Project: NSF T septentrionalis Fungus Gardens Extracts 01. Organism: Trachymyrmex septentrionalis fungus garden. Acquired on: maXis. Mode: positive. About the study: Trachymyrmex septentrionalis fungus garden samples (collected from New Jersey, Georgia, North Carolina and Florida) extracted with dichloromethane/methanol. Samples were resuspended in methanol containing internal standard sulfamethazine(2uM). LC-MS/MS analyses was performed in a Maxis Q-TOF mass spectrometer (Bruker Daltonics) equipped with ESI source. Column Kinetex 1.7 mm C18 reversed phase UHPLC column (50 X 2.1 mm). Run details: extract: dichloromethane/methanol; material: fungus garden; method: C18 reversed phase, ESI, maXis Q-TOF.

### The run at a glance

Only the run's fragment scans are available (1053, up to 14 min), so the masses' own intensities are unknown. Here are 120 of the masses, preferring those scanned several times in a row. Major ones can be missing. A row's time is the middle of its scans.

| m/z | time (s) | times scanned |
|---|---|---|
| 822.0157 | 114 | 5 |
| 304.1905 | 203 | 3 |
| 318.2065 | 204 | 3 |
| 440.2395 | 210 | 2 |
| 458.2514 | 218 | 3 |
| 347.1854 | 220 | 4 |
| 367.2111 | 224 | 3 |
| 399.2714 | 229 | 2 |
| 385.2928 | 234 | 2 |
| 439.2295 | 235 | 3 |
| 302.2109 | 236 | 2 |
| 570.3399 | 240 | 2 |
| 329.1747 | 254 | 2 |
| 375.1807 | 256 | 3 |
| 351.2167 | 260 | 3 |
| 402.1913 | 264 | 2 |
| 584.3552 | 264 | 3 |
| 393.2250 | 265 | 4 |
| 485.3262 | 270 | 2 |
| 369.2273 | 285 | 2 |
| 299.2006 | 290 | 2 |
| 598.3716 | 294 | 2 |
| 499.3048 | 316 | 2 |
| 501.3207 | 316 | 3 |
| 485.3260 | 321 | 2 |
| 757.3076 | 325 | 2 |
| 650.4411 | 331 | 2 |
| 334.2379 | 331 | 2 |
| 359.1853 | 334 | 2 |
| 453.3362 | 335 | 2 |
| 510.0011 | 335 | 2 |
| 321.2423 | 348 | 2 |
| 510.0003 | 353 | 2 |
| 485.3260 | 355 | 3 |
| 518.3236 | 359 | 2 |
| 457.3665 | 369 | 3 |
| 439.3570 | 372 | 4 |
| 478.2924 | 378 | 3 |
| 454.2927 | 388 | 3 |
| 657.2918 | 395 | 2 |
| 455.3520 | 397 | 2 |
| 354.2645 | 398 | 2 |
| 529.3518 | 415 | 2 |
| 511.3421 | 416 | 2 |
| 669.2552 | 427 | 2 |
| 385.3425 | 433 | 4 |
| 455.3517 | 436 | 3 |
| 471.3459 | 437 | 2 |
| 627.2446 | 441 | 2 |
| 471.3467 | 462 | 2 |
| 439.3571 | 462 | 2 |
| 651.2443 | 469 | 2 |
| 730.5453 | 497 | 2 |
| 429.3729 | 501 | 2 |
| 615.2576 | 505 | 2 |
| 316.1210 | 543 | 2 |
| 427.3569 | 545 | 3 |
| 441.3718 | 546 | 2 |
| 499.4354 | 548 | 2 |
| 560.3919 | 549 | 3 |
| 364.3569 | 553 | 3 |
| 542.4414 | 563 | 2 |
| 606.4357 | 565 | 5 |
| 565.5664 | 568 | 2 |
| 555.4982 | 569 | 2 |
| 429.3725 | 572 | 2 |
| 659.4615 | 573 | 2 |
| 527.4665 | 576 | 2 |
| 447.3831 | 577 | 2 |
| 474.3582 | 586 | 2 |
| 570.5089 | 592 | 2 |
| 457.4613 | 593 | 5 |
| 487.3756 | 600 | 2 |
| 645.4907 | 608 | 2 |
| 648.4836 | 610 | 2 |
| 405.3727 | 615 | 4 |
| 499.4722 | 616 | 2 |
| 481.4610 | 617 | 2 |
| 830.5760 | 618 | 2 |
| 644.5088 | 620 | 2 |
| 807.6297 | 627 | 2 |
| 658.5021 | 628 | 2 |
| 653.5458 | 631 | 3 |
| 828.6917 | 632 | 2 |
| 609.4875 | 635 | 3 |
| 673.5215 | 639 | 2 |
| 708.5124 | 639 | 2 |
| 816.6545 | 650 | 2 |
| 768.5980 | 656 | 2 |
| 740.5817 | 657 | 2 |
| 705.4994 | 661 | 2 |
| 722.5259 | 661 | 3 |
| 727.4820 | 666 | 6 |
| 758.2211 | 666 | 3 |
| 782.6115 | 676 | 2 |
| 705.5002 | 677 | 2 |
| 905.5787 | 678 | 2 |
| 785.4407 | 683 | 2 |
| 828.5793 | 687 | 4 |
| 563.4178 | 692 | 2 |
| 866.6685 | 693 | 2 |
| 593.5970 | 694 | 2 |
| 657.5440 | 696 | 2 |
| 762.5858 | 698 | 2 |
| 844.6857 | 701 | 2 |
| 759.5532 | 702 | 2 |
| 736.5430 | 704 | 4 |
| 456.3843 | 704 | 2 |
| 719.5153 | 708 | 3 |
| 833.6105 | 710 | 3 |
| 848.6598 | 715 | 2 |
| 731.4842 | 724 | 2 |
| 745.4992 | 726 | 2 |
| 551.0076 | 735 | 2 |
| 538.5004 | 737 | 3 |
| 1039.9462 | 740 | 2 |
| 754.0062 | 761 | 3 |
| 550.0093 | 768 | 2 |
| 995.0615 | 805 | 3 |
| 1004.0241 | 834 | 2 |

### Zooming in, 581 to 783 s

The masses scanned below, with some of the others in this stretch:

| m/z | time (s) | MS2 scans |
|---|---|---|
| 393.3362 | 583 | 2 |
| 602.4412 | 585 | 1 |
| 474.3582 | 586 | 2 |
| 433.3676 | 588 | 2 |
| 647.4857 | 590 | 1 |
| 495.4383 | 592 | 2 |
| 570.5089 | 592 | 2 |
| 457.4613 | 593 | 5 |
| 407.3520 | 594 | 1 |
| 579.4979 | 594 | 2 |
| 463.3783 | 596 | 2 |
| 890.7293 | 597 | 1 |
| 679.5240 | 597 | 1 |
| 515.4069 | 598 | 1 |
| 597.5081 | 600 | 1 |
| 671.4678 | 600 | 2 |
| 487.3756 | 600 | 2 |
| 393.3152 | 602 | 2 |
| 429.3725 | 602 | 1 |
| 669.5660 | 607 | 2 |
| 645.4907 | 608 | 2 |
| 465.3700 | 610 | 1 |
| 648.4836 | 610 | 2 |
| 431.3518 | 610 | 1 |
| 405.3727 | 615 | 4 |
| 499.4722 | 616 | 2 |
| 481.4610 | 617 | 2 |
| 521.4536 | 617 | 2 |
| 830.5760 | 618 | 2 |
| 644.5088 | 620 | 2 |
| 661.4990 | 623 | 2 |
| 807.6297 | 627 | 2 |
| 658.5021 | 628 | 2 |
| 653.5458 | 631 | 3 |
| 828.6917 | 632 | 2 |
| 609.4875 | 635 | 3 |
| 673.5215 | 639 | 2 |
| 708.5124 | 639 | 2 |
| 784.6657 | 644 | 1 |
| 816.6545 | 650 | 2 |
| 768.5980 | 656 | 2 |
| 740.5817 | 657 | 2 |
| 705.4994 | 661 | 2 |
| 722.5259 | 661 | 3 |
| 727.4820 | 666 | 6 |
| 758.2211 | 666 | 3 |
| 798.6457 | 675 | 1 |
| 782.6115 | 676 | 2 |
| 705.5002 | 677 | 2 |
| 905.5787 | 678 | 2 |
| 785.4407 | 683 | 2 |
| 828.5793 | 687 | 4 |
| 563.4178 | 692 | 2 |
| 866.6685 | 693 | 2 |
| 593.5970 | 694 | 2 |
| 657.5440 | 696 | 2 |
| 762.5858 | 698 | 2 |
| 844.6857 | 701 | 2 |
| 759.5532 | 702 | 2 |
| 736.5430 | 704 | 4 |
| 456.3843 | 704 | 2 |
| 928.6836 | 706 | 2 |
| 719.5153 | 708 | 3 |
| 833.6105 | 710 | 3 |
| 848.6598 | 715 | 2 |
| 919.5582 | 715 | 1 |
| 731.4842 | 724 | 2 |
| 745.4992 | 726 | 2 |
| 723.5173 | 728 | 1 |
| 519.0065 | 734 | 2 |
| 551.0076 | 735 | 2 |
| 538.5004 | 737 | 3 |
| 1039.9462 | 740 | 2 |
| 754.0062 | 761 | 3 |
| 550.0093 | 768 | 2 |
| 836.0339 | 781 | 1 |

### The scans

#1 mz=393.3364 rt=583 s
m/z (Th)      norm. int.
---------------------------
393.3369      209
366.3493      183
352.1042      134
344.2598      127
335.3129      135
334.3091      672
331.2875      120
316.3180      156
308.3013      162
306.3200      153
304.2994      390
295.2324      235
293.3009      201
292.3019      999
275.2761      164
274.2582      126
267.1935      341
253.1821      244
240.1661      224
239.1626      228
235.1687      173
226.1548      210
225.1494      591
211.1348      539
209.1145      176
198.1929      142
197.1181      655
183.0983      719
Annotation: Tentative composition C25H45O3+. This scan alone may not settle the call. Some main peaks are unassigned, so the spectrum may be mixed.

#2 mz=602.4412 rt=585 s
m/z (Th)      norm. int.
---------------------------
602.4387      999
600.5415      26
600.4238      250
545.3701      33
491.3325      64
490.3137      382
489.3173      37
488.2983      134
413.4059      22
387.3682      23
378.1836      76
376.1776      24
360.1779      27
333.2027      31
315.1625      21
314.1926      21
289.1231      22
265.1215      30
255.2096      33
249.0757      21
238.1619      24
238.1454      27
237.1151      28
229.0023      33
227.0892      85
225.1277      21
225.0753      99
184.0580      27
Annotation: Tentative composition C34H61NNaO6+. This scan alone may not settle the call. Confidence 0.74.
Peak assignments: 184.0580: C6H11NNaO4+; 225.0753: C11H13O5+; 225.1277: C16H17O+; 227.0892: C9H16NaO5+; 249.0757: C13H13O5+; 255.2096: C19H27+; 265.1215: C18H17O2+; 314.1926: C14H29NNaO5+; 333.2027: C18H30NaO4+; 360.1779: C18H27NNaO5+; 488.2983: C26H43NNaO6+; 489.3173: C27H46NaO6+; 490.3137: C26H45NNaO6+; 491.3325: C27H48NaO6+; 602.4387: C34H61NNaO6+ precursor

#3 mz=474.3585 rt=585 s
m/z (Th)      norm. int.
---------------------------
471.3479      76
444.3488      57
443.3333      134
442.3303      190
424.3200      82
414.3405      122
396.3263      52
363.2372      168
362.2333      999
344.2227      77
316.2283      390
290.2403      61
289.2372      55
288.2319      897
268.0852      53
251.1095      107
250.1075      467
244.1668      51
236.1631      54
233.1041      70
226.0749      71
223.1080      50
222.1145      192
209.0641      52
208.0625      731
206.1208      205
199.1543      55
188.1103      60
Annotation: Tentative composition C29H48NO4+. Confidence 0.78.
Peak assignments: 236.1631: C14H22NO2+; 250.1075: C13H16NO4+; 288.2319: C19H30NO+; 316.2283: C20H30NO2+; 344.2227: C21H30NO3+; 362.2333: C21H32NO4+; 396.3263: C27H42NO+ loss of C2H6O3; 424.3200: C28H42NO2+; 442.3303: C28H44NO3+ loss of CH4O; 444.3488: C28H46NO3+ loss of CH2O

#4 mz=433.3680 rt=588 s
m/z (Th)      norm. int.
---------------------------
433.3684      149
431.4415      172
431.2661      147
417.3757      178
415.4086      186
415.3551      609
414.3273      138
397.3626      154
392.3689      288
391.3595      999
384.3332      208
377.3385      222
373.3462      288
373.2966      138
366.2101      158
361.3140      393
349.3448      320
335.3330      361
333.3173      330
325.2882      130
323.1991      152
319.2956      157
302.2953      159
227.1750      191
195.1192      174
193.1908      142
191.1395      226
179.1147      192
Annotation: Tentative composition C28H49O3+.

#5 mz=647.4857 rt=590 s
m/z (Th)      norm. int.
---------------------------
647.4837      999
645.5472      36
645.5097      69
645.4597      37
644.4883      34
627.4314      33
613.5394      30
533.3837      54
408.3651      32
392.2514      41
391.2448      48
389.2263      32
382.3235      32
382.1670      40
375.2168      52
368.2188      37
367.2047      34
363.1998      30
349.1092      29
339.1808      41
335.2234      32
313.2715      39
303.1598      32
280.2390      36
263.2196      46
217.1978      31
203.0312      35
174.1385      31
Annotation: Tentative composition C37H68NaO7+. Another ion of the same compound would help confirm this.

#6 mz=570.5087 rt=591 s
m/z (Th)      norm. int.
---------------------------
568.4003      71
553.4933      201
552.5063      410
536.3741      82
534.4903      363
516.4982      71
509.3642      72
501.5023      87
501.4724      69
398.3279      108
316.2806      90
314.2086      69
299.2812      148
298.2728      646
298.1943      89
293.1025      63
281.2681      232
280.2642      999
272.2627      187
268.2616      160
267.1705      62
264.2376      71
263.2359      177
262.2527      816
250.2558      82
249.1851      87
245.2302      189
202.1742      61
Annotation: Ion formula C34H68NO5+; adduct and structure open. This scan alone may not settle the call. Confidence 0.93.
Peak assignments: 249.1851: C16H25O2+; 262.2527: C18H32N+; 263.2359: C18H31O+; 280.2642: C18H34NO+; 298.2728: C18H36NO2+; 398.3279: C23H44NO4+; 516.4982: C31H66NO4+ loss of C3H2O

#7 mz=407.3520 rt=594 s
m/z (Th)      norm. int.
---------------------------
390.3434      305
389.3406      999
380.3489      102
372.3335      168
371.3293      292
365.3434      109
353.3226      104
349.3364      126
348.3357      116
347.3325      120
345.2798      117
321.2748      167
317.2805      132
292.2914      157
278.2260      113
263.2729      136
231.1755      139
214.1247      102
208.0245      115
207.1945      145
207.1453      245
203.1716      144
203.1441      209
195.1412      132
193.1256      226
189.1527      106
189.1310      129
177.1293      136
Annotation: Ion formula C26H47O3+; adduct and structure open. Some main peaks are unassigned, so the spectrum may be mixed.

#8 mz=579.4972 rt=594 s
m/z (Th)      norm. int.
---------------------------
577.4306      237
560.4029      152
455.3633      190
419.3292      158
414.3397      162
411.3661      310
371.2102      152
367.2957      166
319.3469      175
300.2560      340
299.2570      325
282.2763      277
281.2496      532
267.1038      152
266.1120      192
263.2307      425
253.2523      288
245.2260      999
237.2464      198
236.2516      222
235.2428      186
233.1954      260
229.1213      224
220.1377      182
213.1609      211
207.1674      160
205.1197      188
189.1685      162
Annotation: Tentative composition C36H67O5+. Some main peaks are unassigned, so the spectrum may be mixed.

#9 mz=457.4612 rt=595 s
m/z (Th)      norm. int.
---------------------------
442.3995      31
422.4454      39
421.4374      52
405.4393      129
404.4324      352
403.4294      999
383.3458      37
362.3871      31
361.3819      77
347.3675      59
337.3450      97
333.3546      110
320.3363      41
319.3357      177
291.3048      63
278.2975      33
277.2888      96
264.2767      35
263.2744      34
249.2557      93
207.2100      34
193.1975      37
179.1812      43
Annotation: Tentative composition C29H61O3+. Confidence 0.56.
Peak assignments: 361.3819: C26H49+; 403.4294: C29H55+ loss of 3 H2O

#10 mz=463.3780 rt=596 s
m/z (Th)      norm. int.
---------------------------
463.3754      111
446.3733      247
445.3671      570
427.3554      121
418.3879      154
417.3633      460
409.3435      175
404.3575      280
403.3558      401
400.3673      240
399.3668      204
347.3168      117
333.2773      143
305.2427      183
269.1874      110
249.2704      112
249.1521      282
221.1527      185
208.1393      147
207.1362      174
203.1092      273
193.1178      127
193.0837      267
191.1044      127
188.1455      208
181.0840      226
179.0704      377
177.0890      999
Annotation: Tentative composition C29H51O4+. Some main peaks are unassigned, so the spectrum may be mixed.

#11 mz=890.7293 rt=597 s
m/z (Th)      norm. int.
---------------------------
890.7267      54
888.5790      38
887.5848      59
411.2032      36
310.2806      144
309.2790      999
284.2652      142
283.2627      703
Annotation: Tentative composition C50H100NO11+. Confidence 0.71.
Peak assignments: 283.2627: C18H35O2+; 309.2790: C20H37O2+; 890.7267: C50H100NO11+ precursor
Chance of each structure for C50H96O11 [M+NH4]+: 0.20 CCCCCCCCC=CCCCCCCCC(=O)OCCOCCOCCOCCOCCOCCOCCOCCOC(=O)CCCCCCCCCCCCCCC (in silico); 0.80 something else

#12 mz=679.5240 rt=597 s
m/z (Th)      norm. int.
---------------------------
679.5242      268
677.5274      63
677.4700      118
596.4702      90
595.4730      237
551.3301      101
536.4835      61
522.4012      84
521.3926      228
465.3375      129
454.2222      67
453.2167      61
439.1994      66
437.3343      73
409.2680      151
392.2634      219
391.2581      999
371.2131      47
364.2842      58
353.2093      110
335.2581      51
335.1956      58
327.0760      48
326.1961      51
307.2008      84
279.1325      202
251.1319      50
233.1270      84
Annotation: Candidate ion formulas, none certain: C39H71N2O7+, score 0.14.

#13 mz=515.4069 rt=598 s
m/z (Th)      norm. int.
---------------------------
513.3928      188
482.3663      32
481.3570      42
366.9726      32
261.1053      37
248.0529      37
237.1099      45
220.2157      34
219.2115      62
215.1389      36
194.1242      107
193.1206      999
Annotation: Tentative composition C31H56NaO4+. Another ion of the same compound would help confirm this. Confidence 0.59.
Peak assignments: 193.1206: C10H18NaO2+; 219.2115: C16H27+; 237.1099: C11H18NaO4+

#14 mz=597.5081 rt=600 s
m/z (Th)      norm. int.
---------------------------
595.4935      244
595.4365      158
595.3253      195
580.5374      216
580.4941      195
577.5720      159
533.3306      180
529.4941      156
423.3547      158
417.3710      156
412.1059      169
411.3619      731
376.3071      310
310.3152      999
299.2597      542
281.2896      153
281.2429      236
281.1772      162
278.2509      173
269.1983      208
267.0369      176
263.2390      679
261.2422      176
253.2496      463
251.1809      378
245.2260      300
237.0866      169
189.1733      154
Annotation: Tentative composition C36H69O6+. Another ion of the same compound would help confirm this. Some main peaks are unassigned, so the spectrum may be mixed.

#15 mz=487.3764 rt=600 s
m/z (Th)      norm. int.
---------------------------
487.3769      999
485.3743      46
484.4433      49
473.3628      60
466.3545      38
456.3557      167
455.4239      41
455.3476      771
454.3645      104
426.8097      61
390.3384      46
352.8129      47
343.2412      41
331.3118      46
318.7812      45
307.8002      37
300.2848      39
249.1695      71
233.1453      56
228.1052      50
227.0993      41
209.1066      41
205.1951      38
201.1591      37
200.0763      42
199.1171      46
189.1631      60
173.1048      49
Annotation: Tentative composition C31H51O4+. This scan alone may not settle the call.

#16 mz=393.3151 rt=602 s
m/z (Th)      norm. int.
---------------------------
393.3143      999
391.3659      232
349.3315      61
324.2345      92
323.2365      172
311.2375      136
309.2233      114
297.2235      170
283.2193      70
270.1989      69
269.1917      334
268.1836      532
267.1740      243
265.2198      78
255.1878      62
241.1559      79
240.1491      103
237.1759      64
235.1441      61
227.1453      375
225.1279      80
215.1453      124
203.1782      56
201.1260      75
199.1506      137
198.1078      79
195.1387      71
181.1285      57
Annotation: Tentative composition C28H41O+. This scan alone may not settle the call.

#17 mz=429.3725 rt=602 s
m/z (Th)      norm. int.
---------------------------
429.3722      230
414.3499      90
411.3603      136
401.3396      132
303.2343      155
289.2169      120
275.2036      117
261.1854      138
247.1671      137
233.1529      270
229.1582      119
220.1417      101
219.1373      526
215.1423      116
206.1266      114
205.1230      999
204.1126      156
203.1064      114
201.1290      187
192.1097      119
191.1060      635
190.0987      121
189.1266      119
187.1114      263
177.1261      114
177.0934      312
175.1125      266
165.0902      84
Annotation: Ion formula C29H49O2+; adduct and structure open. Confidence 0.91.
Peak assignments: 165.0902: C10H13O2+; 175.1125: C12H15O+; 187.1114: C13H15O+; 189.1266: C13H17O+; 190.0987: C12H14O2+•; 191.1060: C12H15O2+; 203.1064: C13H15O2+; 205.1230: C13H17O2+; 215.1423: C15H19O+; 219.1373: C14H19O2+; 229.1582: C16H21O+; 233.1529: C15H21O2+; 261.1854: C17H25O2+; 289.2169: C19H29O2+; 401.3396: C27H45O2+ loss of C2H4; 411.3603: C29H47O+ loss of H2O; 429.3722: C29H49O2+ precursor

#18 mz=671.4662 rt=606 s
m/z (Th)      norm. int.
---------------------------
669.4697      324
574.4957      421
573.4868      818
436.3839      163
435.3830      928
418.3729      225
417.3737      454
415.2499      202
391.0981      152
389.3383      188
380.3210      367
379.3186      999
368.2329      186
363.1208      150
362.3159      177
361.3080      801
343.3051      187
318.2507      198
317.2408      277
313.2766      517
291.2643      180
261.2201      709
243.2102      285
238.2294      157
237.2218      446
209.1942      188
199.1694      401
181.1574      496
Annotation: Tentative composition C37H68O8P+. This scan alone may not settle the call. Confidence 0.86.
Peak assignments: 199.1694: C12H23O2+; 237.2218: C16H29O+; 243.2102: C18H27+; 261.2201: C18H29O+; 362.3159: C24H42O2+•; 379.3186: C24H43O3+; 417.3737: C28H49O2+; 435.3830: C28H51O3+; 573.4868: C37H65O4+ loss of H3PO4; 574.4957: C37H66O4+•

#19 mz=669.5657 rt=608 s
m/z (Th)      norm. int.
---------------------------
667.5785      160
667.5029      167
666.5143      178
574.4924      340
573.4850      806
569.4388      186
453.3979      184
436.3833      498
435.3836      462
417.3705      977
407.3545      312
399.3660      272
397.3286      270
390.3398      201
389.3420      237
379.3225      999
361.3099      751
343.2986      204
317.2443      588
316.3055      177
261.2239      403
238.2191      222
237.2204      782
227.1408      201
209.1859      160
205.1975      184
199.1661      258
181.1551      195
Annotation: Tentative composition C40H77O7+. This scan alone may not settle the call.

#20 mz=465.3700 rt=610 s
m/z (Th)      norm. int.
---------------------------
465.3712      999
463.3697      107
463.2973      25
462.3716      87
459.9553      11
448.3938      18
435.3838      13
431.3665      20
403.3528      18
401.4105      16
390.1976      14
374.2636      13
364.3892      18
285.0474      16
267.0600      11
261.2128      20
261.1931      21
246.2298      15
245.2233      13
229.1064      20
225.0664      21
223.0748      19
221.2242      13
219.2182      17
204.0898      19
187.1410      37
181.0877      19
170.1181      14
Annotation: Tentative composition C32H49O2+. This scan alone may not settle the call.

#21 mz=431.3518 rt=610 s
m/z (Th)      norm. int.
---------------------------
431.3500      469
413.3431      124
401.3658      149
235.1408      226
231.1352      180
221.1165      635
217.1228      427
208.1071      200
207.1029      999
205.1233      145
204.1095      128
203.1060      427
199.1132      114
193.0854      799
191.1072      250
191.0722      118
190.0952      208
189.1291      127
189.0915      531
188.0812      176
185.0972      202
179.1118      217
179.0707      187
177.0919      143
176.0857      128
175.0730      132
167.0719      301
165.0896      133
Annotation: Ion formula C28H47O3+; adduct and structure open. This scan alone may not settle the call.

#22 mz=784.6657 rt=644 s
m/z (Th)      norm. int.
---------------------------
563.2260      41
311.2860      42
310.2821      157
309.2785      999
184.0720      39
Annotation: Tentative composition C46H90NO8+. Another ion of the same compound would help confirm this. Confidence 0.51.
Peak assignments: 309.2785: C20H37O2+

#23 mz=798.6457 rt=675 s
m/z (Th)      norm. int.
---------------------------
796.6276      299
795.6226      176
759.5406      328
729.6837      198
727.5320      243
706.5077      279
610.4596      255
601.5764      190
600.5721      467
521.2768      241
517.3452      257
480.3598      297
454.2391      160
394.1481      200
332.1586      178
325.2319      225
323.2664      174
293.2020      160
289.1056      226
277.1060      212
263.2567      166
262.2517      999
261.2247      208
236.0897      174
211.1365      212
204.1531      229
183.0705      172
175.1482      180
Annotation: Tentative composition C46H88NO9+.

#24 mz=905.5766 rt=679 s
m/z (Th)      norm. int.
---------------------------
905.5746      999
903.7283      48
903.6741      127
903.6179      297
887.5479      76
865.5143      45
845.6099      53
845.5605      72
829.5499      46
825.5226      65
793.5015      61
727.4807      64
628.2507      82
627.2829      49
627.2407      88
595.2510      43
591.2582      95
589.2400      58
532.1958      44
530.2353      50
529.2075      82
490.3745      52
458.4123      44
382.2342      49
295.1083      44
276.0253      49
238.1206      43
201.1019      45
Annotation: Tentative composition C55H77N4O7+. Another ion of the same compound would help confirm this. Confidence 0.53.
Peak assignments: 201.1019: C12H13N2O+; 276.0253: C11H6N3O6+; 295.1083: C17H15N2O3+; 382.2342: C19H32N3O5+; 490.3745: C26H52NO7+; 529.2075: C29H29N4O6+; 532.1958: C28H28N4O7+•; 591.2582: C35H35N4O5+; 627.2829: C35H39N4O7+; 825.5226: C54H69N2O5+; 845.5605: C53H73N4O5+ loss of C2H4O2; 905.5746: C55H77N4O7+ precursor

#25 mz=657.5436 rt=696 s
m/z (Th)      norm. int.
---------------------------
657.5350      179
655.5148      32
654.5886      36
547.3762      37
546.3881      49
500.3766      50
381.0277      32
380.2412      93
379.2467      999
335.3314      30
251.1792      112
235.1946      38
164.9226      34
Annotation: Candidate ion formulas, none certain: C42H73O5+, score 0.14.

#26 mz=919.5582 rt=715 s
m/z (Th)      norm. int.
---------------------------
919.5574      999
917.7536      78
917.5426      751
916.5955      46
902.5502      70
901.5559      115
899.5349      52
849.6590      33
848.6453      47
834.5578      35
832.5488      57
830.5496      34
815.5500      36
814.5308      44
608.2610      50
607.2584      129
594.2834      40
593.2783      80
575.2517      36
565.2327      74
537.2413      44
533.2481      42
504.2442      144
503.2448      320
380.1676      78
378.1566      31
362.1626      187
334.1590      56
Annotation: Tentative composition C42H76N10NaO11+.

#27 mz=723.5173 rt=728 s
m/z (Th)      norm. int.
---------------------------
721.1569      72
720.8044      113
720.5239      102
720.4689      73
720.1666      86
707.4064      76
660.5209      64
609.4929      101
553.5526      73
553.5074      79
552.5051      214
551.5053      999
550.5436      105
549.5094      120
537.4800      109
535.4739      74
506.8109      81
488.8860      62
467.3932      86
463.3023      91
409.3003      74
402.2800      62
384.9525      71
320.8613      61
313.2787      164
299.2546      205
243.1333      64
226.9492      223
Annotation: Likely formula C38H75O10P ([M+H]+, ion C38H76O10P+). Confidence 1.00.
Peak assignments: 535.4739: C34H63O4+; 551.5053: C35H67O4+; 553.5526: C36H73O3+

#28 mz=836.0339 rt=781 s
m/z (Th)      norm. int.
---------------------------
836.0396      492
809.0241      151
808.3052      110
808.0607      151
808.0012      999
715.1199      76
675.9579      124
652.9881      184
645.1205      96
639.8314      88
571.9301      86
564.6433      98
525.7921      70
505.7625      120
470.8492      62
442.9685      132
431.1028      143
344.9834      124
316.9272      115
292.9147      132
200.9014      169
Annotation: Losses from the precursor: HCN to 809.0241, C2H4 to 808.0012.

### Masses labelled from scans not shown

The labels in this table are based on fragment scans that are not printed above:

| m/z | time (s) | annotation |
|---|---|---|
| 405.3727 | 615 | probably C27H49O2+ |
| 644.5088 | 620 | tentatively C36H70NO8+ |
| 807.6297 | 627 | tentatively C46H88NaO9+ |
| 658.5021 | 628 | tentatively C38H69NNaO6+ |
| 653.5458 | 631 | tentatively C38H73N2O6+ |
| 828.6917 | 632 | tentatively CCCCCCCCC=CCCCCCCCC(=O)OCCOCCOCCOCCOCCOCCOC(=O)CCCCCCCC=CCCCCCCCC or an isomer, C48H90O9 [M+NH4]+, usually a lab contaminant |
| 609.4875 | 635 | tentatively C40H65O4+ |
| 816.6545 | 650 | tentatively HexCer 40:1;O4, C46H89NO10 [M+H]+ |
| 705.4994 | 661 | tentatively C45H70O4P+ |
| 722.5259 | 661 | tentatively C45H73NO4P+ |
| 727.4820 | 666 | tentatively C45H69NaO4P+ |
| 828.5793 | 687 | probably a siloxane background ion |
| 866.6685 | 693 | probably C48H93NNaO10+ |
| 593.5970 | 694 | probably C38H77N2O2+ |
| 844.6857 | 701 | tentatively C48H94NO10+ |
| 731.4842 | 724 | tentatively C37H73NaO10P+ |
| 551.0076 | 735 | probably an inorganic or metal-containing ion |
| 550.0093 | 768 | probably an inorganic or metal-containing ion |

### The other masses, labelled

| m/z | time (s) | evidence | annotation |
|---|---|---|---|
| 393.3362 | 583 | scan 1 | tentatively C25H45O3+ (the spectrum may be mixed) |
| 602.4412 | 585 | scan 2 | tentatively C34H61NNaO6+ |
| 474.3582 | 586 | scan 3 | tentatively C29H48NO4+ |
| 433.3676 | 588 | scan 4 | tentatively C28H49O3+ |
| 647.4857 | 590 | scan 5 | tentatively C37H68NaO7+ |
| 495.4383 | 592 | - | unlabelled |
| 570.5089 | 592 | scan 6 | probably C34H68NO5+ |
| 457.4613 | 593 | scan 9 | tentatively C29H61O3+ |
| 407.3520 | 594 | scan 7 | probably C26H47O3+ (the spectrum may be mixed) |
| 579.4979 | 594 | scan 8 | tentatively C36H67O5+ (the spectrum may be mixed) |
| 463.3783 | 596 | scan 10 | tentatively C29H51O4+ (the spectrum may be mixed) |
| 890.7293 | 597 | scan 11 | tentatively C50H100NO11+ |
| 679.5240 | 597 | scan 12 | unlabelled |
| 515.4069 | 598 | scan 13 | tentatively C31H56NaO4+ |
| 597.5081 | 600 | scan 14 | tentatively C36H69O6+ (the spectrum may be mixed) |
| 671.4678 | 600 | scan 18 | tentatively C37H68O8P+ |
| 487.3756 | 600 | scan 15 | tentatively C31H51O4+ |
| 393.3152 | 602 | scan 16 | tentatively C28H41O+ |
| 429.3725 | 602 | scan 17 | C29H49O2+ |
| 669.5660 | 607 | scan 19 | tentatively C40H77O7+ |
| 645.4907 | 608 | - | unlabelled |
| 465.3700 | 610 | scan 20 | tentatively C32H49O2+ |
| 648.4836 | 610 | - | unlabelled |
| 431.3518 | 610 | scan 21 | probably C28H47O3+ |
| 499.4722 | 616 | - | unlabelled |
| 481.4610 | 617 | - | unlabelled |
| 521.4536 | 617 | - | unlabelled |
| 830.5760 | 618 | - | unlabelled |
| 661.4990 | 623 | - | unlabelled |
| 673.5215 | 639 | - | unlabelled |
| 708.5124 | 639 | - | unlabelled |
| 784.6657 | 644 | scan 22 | tentatively C46H90NO8+ |
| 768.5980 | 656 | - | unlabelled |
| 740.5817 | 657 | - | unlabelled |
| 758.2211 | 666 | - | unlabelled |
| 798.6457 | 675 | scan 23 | tentatively C46H88NO9+ |
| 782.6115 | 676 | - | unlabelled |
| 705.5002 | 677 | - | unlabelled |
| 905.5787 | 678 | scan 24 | tentatively C55H77N4O7+ |
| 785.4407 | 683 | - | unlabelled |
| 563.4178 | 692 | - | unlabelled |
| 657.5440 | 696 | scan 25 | unlabelled |
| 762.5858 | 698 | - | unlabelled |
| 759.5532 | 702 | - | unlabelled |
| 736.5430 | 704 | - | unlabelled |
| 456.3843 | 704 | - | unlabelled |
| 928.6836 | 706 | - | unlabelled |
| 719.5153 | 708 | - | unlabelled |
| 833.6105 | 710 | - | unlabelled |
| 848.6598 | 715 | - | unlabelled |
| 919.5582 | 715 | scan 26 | tentatively C42H76N10NaO11+ |
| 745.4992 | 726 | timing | probably [M+Na]+ of the molecule that gives 723.5173 (C38H75O10P) |
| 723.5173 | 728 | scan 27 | probably C38H75O10P [M+H]+ |
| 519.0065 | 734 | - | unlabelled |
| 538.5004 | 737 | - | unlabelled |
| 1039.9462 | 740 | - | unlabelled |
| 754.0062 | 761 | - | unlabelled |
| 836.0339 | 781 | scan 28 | unlabelled |

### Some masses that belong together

- At 728 s, 2 masses probably come from one molecule, C38H75O10P: 723.5173 [M+H]+ and 745.4992 [M+Na]+.